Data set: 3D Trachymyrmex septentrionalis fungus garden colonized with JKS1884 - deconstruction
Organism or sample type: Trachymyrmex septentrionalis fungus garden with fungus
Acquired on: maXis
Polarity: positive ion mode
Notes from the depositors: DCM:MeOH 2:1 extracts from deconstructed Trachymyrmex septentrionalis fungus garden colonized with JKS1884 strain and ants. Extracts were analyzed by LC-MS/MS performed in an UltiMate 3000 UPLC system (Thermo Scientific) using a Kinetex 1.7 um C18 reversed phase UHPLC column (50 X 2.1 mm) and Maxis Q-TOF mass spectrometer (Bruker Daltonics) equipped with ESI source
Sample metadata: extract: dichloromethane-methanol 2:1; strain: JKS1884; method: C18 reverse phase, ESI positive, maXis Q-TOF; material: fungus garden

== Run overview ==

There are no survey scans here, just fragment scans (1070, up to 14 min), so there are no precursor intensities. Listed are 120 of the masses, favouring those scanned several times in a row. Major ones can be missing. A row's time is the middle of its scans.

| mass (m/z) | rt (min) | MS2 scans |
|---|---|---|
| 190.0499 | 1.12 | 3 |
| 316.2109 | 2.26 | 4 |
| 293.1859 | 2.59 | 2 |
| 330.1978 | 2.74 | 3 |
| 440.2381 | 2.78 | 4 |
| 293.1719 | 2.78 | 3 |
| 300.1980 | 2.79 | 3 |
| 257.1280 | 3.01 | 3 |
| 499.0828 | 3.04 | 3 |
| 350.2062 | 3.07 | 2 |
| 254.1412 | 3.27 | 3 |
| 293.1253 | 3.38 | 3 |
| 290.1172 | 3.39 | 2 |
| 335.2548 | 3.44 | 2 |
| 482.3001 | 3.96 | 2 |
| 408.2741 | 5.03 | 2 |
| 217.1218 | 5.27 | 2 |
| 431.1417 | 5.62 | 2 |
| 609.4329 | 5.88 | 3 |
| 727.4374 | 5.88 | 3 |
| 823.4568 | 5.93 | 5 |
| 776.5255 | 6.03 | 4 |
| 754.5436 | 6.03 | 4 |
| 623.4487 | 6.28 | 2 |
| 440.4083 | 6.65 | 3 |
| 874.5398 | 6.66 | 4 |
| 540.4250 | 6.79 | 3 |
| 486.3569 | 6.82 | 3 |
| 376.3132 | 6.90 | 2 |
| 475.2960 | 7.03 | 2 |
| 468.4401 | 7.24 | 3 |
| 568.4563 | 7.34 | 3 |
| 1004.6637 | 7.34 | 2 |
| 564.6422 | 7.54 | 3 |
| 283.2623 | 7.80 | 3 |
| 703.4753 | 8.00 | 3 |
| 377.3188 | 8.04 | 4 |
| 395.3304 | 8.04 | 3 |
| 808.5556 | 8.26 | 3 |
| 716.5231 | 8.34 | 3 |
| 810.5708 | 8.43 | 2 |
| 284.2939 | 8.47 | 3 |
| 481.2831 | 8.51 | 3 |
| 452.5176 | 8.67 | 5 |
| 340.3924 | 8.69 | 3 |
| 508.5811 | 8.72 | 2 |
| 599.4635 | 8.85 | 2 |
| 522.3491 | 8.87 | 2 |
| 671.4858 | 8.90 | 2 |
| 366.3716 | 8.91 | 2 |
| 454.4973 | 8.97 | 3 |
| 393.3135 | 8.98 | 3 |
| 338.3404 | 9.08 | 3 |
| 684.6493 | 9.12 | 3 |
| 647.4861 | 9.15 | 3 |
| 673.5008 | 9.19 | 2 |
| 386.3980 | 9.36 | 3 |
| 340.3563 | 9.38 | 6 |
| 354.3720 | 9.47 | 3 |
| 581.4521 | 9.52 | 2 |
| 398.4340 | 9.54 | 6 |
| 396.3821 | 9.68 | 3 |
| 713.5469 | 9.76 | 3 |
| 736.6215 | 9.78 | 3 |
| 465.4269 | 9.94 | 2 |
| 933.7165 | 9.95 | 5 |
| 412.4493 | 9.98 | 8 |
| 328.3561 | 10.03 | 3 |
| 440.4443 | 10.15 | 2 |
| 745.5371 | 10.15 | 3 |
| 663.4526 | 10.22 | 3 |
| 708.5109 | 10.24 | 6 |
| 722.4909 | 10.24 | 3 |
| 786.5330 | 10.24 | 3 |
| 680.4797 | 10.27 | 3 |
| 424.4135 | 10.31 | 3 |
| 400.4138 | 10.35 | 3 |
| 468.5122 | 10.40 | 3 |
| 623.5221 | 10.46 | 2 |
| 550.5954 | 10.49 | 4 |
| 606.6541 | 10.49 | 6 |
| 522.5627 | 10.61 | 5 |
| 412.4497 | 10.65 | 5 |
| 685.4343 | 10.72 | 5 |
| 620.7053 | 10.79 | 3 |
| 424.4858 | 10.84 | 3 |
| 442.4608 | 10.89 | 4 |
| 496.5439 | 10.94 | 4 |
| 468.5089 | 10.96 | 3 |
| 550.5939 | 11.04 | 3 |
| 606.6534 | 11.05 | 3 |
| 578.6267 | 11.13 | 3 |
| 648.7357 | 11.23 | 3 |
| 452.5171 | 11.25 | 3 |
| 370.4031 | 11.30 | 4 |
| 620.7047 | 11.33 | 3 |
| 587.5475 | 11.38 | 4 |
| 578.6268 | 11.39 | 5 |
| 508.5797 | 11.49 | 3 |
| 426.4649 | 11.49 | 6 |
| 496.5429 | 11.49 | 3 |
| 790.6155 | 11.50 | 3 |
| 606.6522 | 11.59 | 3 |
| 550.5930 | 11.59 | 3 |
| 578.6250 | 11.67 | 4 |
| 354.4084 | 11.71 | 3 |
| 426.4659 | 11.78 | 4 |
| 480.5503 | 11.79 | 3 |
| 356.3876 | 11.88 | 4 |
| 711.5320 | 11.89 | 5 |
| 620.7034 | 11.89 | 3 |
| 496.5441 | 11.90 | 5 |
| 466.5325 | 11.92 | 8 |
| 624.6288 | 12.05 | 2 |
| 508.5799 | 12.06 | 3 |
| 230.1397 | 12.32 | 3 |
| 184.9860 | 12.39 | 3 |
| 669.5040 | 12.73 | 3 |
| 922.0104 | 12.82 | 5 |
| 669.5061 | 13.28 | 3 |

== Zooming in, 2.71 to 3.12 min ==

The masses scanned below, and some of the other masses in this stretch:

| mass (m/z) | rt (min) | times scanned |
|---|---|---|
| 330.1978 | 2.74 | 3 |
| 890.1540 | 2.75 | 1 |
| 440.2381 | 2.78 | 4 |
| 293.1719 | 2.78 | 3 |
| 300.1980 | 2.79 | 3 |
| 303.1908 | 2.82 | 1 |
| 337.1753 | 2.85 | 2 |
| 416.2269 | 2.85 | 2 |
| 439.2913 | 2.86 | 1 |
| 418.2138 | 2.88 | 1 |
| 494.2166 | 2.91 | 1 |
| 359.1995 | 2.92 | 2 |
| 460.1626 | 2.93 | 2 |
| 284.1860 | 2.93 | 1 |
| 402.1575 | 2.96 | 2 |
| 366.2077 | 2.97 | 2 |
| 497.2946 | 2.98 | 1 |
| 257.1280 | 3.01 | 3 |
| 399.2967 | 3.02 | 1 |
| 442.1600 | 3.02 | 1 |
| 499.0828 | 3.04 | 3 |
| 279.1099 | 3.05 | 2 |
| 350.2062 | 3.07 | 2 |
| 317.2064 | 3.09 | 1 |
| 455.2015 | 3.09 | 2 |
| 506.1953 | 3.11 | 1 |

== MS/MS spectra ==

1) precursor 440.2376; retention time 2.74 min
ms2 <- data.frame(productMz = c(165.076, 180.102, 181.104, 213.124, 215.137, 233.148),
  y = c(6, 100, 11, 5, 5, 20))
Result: Ion C21H34N3O7+, likely [M+H]+ of C21H33N3O7; structure open. Confidence 0.87.
Annotated peaks: 165.076 C6H13O5+; 180.102 C10H14NO2+; 213.124 C10H17N2O3+; 233.148 C10H21N2O4+

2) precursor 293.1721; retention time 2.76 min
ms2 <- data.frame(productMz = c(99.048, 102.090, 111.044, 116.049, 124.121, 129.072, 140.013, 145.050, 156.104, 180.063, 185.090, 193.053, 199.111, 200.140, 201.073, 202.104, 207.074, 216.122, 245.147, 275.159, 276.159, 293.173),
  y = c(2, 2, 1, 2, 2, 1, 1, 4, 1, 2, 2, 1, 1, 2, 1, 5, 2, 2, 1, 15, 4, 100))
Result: Ion formula probably C15H26NaO4+. A better scan would help confirm this.

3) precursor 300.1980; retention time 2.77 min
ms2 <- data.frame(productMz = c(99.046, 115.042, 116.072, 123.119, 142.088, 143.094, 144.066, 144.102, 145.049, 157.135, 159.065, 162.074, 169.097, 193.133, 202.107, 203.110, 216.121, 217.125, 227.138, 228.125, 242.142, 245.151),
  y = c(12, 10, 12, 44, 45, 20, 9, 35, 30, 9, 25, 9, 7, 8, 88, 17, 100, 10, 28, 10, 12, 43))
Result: By mass alone: 144.102 C7H14NO2+. Formula: undetermined. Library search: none.

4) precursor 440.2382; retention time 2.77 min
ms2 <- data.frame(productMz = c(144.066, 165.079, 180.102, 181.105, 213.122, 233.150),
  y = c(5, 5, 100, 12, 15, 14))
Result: Ion C21H34N3O7+, likely [M+H]+ of C21H33N3O7; structure open. Confidence 0.87.
Annotated peaks: 144.066 C6H10NO3+; 180.102 C10H14NO2+; 233.150 C10H21N2O4+

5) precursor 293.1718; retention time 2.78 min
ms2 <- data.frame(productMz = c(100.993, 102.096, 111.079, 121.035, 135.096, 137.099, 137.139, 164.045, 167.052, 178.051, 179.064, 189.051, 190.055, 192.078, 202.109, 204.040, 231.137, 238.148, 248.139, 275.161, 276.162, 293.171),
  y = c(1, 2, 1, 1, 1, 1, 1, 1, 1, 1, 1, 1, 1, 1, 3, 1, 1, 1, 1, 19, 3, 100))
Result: Ion formula probably C15H26NaO4+. Confidence 0.59.
Annotated peaks: 111.079 C5H12NaO+; 231.137 C13H20NaO2+ (loss of C2H6O2); 275.161 C15H24NaO3+ (loss of H2O); 293.171 precursor

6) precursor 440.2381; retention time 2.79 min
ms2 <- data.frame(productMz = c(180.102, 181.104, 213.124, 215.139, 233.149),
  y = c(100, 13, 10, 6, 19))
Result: Ion C21H34N3O7+, likely [M+H]+ of C21H33N3O7; structure open. Confidence 0.87.
Annotated peaks: 180.102 C10H14NO2+; 213.124 C10H17N2O3+; 215.139 C10H19N2O3+; 233.149 C10H21N2O4+

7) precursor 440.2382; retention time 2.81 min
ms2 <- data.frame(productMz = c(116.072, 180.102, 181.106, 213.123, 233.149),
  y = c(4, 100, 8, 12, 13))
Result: Ion C21H34N3O7+, likely [M+H]+ of C21H33N3O7; structure open. Confidence 0.87. Likely class: Carboxylic acids and derivatives.
Annotated peaks: 180.102 C10H14NO2+; 213.123 C10H17N2O3+; 233.149 C10H21N2O4+

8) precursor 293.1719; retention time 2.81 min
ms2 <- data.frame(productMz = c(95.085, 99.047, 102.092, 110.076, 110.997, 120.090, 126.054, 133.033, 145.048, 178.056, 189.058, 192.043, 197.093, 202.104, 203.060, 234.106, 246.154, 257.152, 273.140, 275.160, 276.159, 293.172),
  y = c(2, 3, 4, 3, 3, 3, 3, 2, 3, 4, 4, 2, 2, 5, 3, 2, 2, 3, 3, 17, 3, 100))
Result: Ion formula probably C15H26NaO4+. A better scan would help confirm this.

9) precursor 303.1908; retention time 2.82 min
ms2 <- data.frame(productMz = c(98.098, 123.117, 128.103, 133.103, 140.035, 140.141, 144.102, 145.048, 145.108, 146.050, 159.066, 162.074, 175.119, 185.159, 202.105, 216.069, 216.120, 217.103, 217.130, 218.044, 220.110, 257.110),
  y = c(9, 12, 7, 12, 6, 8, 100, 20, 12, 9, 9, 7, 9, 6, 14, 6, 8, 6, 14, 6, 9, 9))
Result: Ion formula probably C14H27N2O5+. Confidence 0.59.
Annotated peaks: 123.117 C9H15+; 140.035 C6H6NO3+; 144.102 C7H14NO2+; 159.066 C7H11O4+

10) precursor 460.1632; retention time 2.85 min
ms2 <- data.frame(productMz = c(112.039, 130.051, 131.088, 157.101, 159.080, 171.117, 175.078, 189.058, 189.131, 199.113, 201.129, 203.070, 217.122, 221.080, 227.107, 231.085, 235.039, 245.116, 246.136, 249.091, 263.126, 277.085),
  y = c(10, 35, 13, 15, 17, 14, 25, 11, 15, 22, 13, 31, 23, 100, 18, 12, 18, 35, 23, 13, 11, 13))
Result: Ion formula probably C20H30NO9S+. Confidence 0.51.
Annotated peaks: 112.039 C5H6NO2+; 131.088 C7H15S+; 157.101 C12H13+; 159.080 C11H11O+; 171.117 C13H15+; 175.078 C8H15O2S+; 189.058 C8H13O3S+; 189.131 C10H21OS+; 203.070 C12H11O3+; 217.122 C14H17O2+; 221.080 C12H13O4+; 227.107 C15H15O2+; 231.085 C14H15OS+; 249.091 C17H13O2+; 277.085 C18H13O3+

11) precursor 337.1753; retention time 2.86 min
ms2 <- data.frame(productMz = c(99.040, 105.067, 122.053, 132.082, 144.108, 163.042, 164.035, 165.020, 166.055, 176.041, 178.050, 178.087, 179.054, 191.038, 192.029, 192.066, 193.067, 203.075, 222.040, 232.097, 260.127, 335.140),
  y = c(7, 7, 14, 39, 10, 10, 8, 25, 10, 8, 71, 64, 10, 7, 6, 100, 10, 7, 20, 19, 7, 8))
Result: Ion C17H25N2O5+, likely [M+H]+ of C17H24N2O5; structure open. Confidence 0.83.
Structure candidates for C17H24N2O5 [M+H]+, most likely first: CC(C)CC(NC(=O)C(Cc1ccccc1)NCC(=O)O)C(=O)O, p=0.19; other, p=0.81
Annotated peaks: 132.082 C9H10N+; 164.035 C8H6NO3+; 178.050 C9H8NO3+; 178.087 C10H12NO2+; 192.029 C9H6NO4+; 192.066 C10H10NO3+; 222.040 C10H8NO5+; 232.097 C13H14NO3+; 260.127 C15H18NO3+ (loss of C2H7NO2)

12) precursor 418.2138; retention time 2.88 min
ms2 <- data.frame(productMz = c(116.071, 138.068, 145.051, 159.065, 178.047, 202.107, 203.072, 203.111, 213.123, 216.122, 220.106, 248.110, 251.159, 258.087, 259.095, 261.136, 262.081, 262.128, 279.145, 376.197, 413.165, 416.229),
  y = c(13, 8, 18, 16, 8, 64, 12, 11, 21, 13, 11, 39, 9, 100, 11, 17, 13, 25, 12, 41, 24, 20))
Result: By mass alone: 116.071 C5H10NO2+. Formula: undetermined. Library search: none.

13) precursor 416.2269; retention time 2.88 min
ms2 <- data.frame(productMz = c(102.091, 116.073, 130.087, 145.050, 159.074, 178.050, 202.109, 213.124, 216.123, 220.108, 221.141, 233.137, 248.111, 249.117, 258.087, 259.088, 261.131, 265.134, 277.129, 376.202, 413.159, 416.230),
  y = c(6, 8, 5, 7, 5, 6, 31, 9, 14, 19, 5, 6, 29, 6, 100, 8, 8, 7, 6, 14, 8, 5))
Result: The ion is C20H34NO8+. A better scan would help confirm this. Some main peaks are unassigned, so the spectrum may be mixed.

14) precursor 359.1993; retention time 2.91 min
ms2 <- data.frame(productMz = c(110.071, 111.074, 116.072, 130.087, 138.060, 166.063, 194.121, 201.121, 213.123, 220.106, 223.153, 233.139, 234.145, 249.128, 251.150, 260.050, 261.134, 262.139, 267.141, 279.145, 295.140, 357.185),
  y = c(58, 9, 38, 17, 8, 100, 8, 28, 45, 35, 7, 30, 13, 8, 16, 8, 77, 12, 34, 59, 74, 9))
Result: By mass alone: 130.087 C6H12NO2+, 110.071 C5H8N3+. Formula: undetermined. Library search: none.

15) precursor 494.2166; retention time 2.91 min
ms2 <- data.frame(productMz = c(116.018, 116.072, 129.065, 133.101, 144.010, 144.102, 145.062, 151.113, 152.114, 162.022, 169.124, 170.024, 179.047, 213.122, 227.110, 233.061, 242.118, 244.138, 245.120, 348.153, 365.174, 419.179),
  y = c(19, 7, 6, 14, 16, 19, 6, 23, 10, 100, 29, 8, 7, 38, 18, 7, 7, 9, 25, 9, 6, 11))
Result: Ion C20H36N3O9S+, likely [M+H]+ of C20H35N3O9S; structure open. Confidence 0.89.
Structure candidates for C20H35N3O9S [M+H]+, most likely first: NC(CCC(=O)NC(CSC(CCCCCCCO)CC(=O)O)C(=O)NCC(=O)O)C(=O)O (in silico), p=0.18; other, p=0.82
Annotated peaks: 116.072 C5H10NO2+; 133.101 C10H13+; 144.102 C7H14NO2+; 162.022 C5H8NO3S+; 227.110 C12H19O2S+; 233.061 C4H13N2O9+; 244.138 C12H22NO2S+; 245.120 C12H21O3S+; 365.174 C15H29N2O6S+

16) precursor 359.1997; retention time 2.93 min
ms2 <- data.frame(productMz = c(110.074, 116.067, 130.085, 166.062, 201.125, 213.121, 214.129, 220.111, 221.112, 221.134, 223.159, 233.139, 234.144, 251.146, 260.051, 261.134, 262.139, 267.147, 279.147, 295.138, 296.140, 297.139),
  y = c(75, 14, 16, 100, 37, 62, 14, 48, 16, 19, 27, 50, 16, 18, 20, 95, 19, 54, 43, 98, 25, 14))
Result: Formula: undetermined. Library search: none.

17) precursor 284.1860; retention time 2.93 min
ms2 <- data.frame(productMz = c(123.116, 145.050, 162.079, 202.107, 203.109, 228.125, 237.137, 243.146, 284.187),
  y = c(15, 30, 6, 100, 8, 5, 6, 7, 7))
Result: Ion formula probably C15H26NO4+. A better scan would help confirm this. Confidence 0.78.
Annotated peaks: 123.116 C9H15+; 145.050 C6H9O4+; 202.107 C9H16NO4+ (loss of C6H10); 284.187 precursor

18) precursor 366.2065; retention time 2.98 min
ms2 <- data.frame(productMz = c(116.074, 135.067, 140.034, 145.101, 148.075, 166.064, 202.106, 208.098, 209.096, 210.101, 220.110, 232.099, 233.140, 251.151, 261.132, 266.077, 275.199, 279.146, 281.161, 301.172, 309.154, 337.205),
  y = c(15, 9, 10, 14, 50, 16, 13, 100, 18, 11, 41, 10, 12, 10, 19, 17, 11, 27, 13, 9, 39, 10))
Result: Ion C23H28NO3+, likely [M+H]+ of C23H27NO3; structure open. A better scan would help confirm this. Confidence 0.71.
Annotated peaks: 140.034 C6H6NO3+; 145.101 C11H13+; 148.075 C9H10NO+; 208.098 C11H14NO3+; 209.096 C15H13O+; 220.110 C13H16O3+•; 233.140 C14H19NO2+•; 251.151 C14H21NO3+•

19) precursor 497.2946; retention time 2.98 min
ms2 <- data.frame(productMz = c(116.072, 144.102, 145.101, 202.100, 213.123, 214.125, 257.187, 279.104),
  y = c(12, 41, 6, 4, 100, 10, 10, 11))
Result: Ion C24H41N4O7+, likely [M+H]+ of C24H40N4O7; structure open. Confidence 0.79. Likely class: Polypeptides.
Annotated peaks: 144.102 C7H14NO2+; 145.101 C11H13+; 213.123 C10H17N2O3+; 257.187 C13H25N2O3+

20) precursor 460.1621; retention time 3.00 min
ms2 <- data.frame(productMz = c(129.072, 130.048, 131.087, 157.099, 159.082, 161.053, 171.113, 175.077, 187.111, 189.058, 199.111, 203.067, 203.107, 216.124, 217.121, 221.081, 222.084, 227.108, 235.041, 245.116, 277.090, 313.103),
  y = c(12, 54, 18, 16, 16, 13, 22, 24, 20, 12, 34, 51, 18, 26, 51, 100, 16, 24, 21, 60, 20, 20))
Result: Formula: undetermined. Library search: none.

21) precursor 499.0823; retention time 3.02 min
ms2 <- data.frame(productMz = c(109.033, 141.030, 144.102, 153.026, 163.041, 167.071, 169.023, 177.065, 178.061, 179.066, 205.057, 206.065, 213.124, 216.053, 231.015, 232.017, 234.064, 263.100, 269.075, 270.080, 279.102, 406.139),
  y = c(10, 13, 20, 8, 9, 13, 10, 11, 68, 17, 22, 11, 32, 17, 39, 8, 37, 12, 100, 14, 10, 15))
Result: Reads as calcium adduct ion (CaC16H24N2O12Na+). Confidence 0.50.

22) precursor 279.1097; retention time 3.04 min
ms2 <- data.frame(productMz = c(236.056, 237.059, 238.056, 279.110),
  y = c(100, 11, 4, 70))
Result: Ion C15H16N2NaO2+, likely [M+Na]+ of C15H16N2O2; structure open. Another ion of the same compound would help confirm this. Confidence 0.76.
Annotated peaks: 236.056 C12H9N2NaO2+•; 279.110 precursor

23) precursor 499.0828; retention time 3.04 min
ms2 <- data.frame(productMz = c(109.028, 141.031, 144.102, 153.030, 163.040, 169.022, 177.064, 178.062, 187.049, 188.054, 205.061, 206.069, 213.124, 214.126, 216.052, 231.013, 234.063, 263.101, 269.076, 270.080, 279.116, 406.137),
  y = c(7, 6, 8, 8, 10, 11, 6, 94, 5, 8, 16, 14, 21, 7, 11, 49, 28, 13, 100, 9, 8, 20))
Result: Reads as calcium adduct ion (CaC16H24N2O12Na+). Confidence 0.50.

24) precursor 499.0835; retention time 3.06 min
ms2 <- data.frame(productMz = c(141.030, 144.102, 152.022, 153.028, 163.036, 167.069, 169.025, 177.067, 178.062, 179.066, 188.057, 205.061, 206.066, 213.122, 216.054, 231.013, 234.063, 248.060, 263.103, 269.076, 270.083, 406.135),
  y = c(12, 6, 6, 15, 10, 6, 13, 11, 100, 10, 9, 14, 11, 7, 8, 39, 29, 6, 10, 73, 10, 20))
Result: Reads as calcium adduct ion (CaC16H24N2O12Na+). Confidence 0.50.

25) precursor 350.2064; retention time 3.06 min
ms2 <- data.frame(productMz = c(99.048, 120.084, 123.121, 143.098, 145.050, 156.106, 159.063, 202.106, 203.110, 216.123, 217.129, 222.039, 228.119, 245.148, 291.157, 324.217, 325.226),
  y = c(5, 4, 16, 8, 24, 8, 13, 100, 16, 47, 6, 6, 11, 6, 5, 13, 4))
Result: Ion formula probably C18H28N3O4+. A better scan would help confirm this.

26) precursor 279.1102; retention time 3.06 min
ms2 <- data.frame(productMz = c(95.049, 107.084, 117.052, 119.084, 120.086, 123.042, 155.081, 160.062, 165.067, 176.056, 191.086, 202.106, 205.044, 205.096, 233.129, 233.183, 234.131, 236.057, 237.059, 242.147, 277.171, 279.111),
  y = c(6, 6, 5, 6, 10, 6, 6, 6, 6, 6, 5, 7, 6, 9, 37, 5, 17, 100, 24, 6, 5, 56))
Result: Ion formula probably C15H16N2NaO2+. Confidence 0.68.
Structure candidates for C15H16N2O2 [M+Na]+, most likely first: Ancymidol, COc1ccc(C(O)(c2cncnc2)C2CC2)cc1, p=0.26; other, p=0.74
Annotated peaks: 95.049 C6H7O+; 123.042 C5H8NaO2+; 155.081 C7H11N2O2+; 191.086 C15H11+; 236.057 C12H9N2NaO2+•; 279.111 precursor

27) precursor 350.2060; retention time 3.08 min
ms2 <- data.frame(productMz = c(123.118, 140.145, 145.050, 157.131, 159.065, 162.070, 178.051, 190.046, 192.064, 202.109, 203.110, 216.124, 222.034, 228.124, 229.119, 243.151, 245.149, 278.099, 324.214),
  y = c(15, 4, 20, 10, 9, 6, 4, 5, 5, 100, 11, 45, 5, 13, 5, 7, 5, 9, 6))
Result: Ion formula probably C18H28N3O4+. A better scan would help confirm this.

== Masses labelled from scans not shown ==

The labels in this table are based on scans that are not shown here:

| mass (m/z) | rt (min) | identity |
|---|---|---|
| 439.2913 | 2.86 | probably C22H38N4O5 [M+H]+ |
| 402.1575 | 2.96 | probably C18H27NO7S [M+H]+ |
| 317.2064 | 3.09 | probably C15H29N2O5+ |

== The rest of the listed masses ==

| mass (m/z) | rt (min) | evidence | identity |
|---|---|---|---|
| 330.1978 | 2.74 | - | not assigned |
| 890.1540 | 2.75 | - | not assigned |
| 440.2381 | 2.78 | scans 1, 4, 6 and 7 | probably C21H33N3O7 [M+H]+ |
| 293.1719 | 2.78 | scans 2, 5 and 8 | tentatively C15H26NaO4+ |
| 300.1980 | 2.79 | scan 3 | not assigned |
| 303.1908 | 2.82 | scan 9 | tentatively C14H27N2O5+ |
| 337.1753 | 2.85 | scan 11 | probably C17H24N2O5 [M+H]+ |
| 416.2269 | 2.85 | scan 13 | probably C20H34NO8+ (the spectrum may be mixed) |
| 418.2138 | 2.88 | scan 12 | not assigned |
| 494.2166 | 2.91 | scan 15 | probably C20H35N3O9S [M+H]+ |
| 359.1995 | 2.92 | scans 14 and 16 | not assigned |
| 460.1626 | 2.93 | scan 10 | tentatively C20H30NO9S+ |
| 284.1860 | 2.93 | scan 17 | tentatively C15H26NO4+ |
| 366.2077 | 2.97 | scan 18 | probably C23H27NO3 [M+H]+ |
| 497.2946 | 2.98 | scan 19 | probably C24H40N4O7 [M+H]+ |
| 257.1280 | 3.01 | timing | probably [M+H]+ of the molecule that gives 279.1099 (C15H16N2O2) |
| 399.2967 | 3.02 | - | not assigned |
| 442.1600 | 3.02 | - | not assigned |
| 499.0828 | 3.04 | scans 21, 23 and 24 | probably a calcium adduct ion |
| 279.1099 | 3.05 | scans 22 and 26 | probably C15H16N2O2 [M+Na]+ |
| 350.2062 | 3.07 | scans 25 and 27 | tentatively C18H28N3O4+ |
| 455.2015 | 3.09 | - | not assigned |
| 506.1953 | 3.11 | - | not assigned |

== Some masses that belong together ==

- At 3.05 min, 2 masses probably come from one molecule, C15H16N2O2: 279.1099 [M+Na]+ and 257.1280 [M+H]+.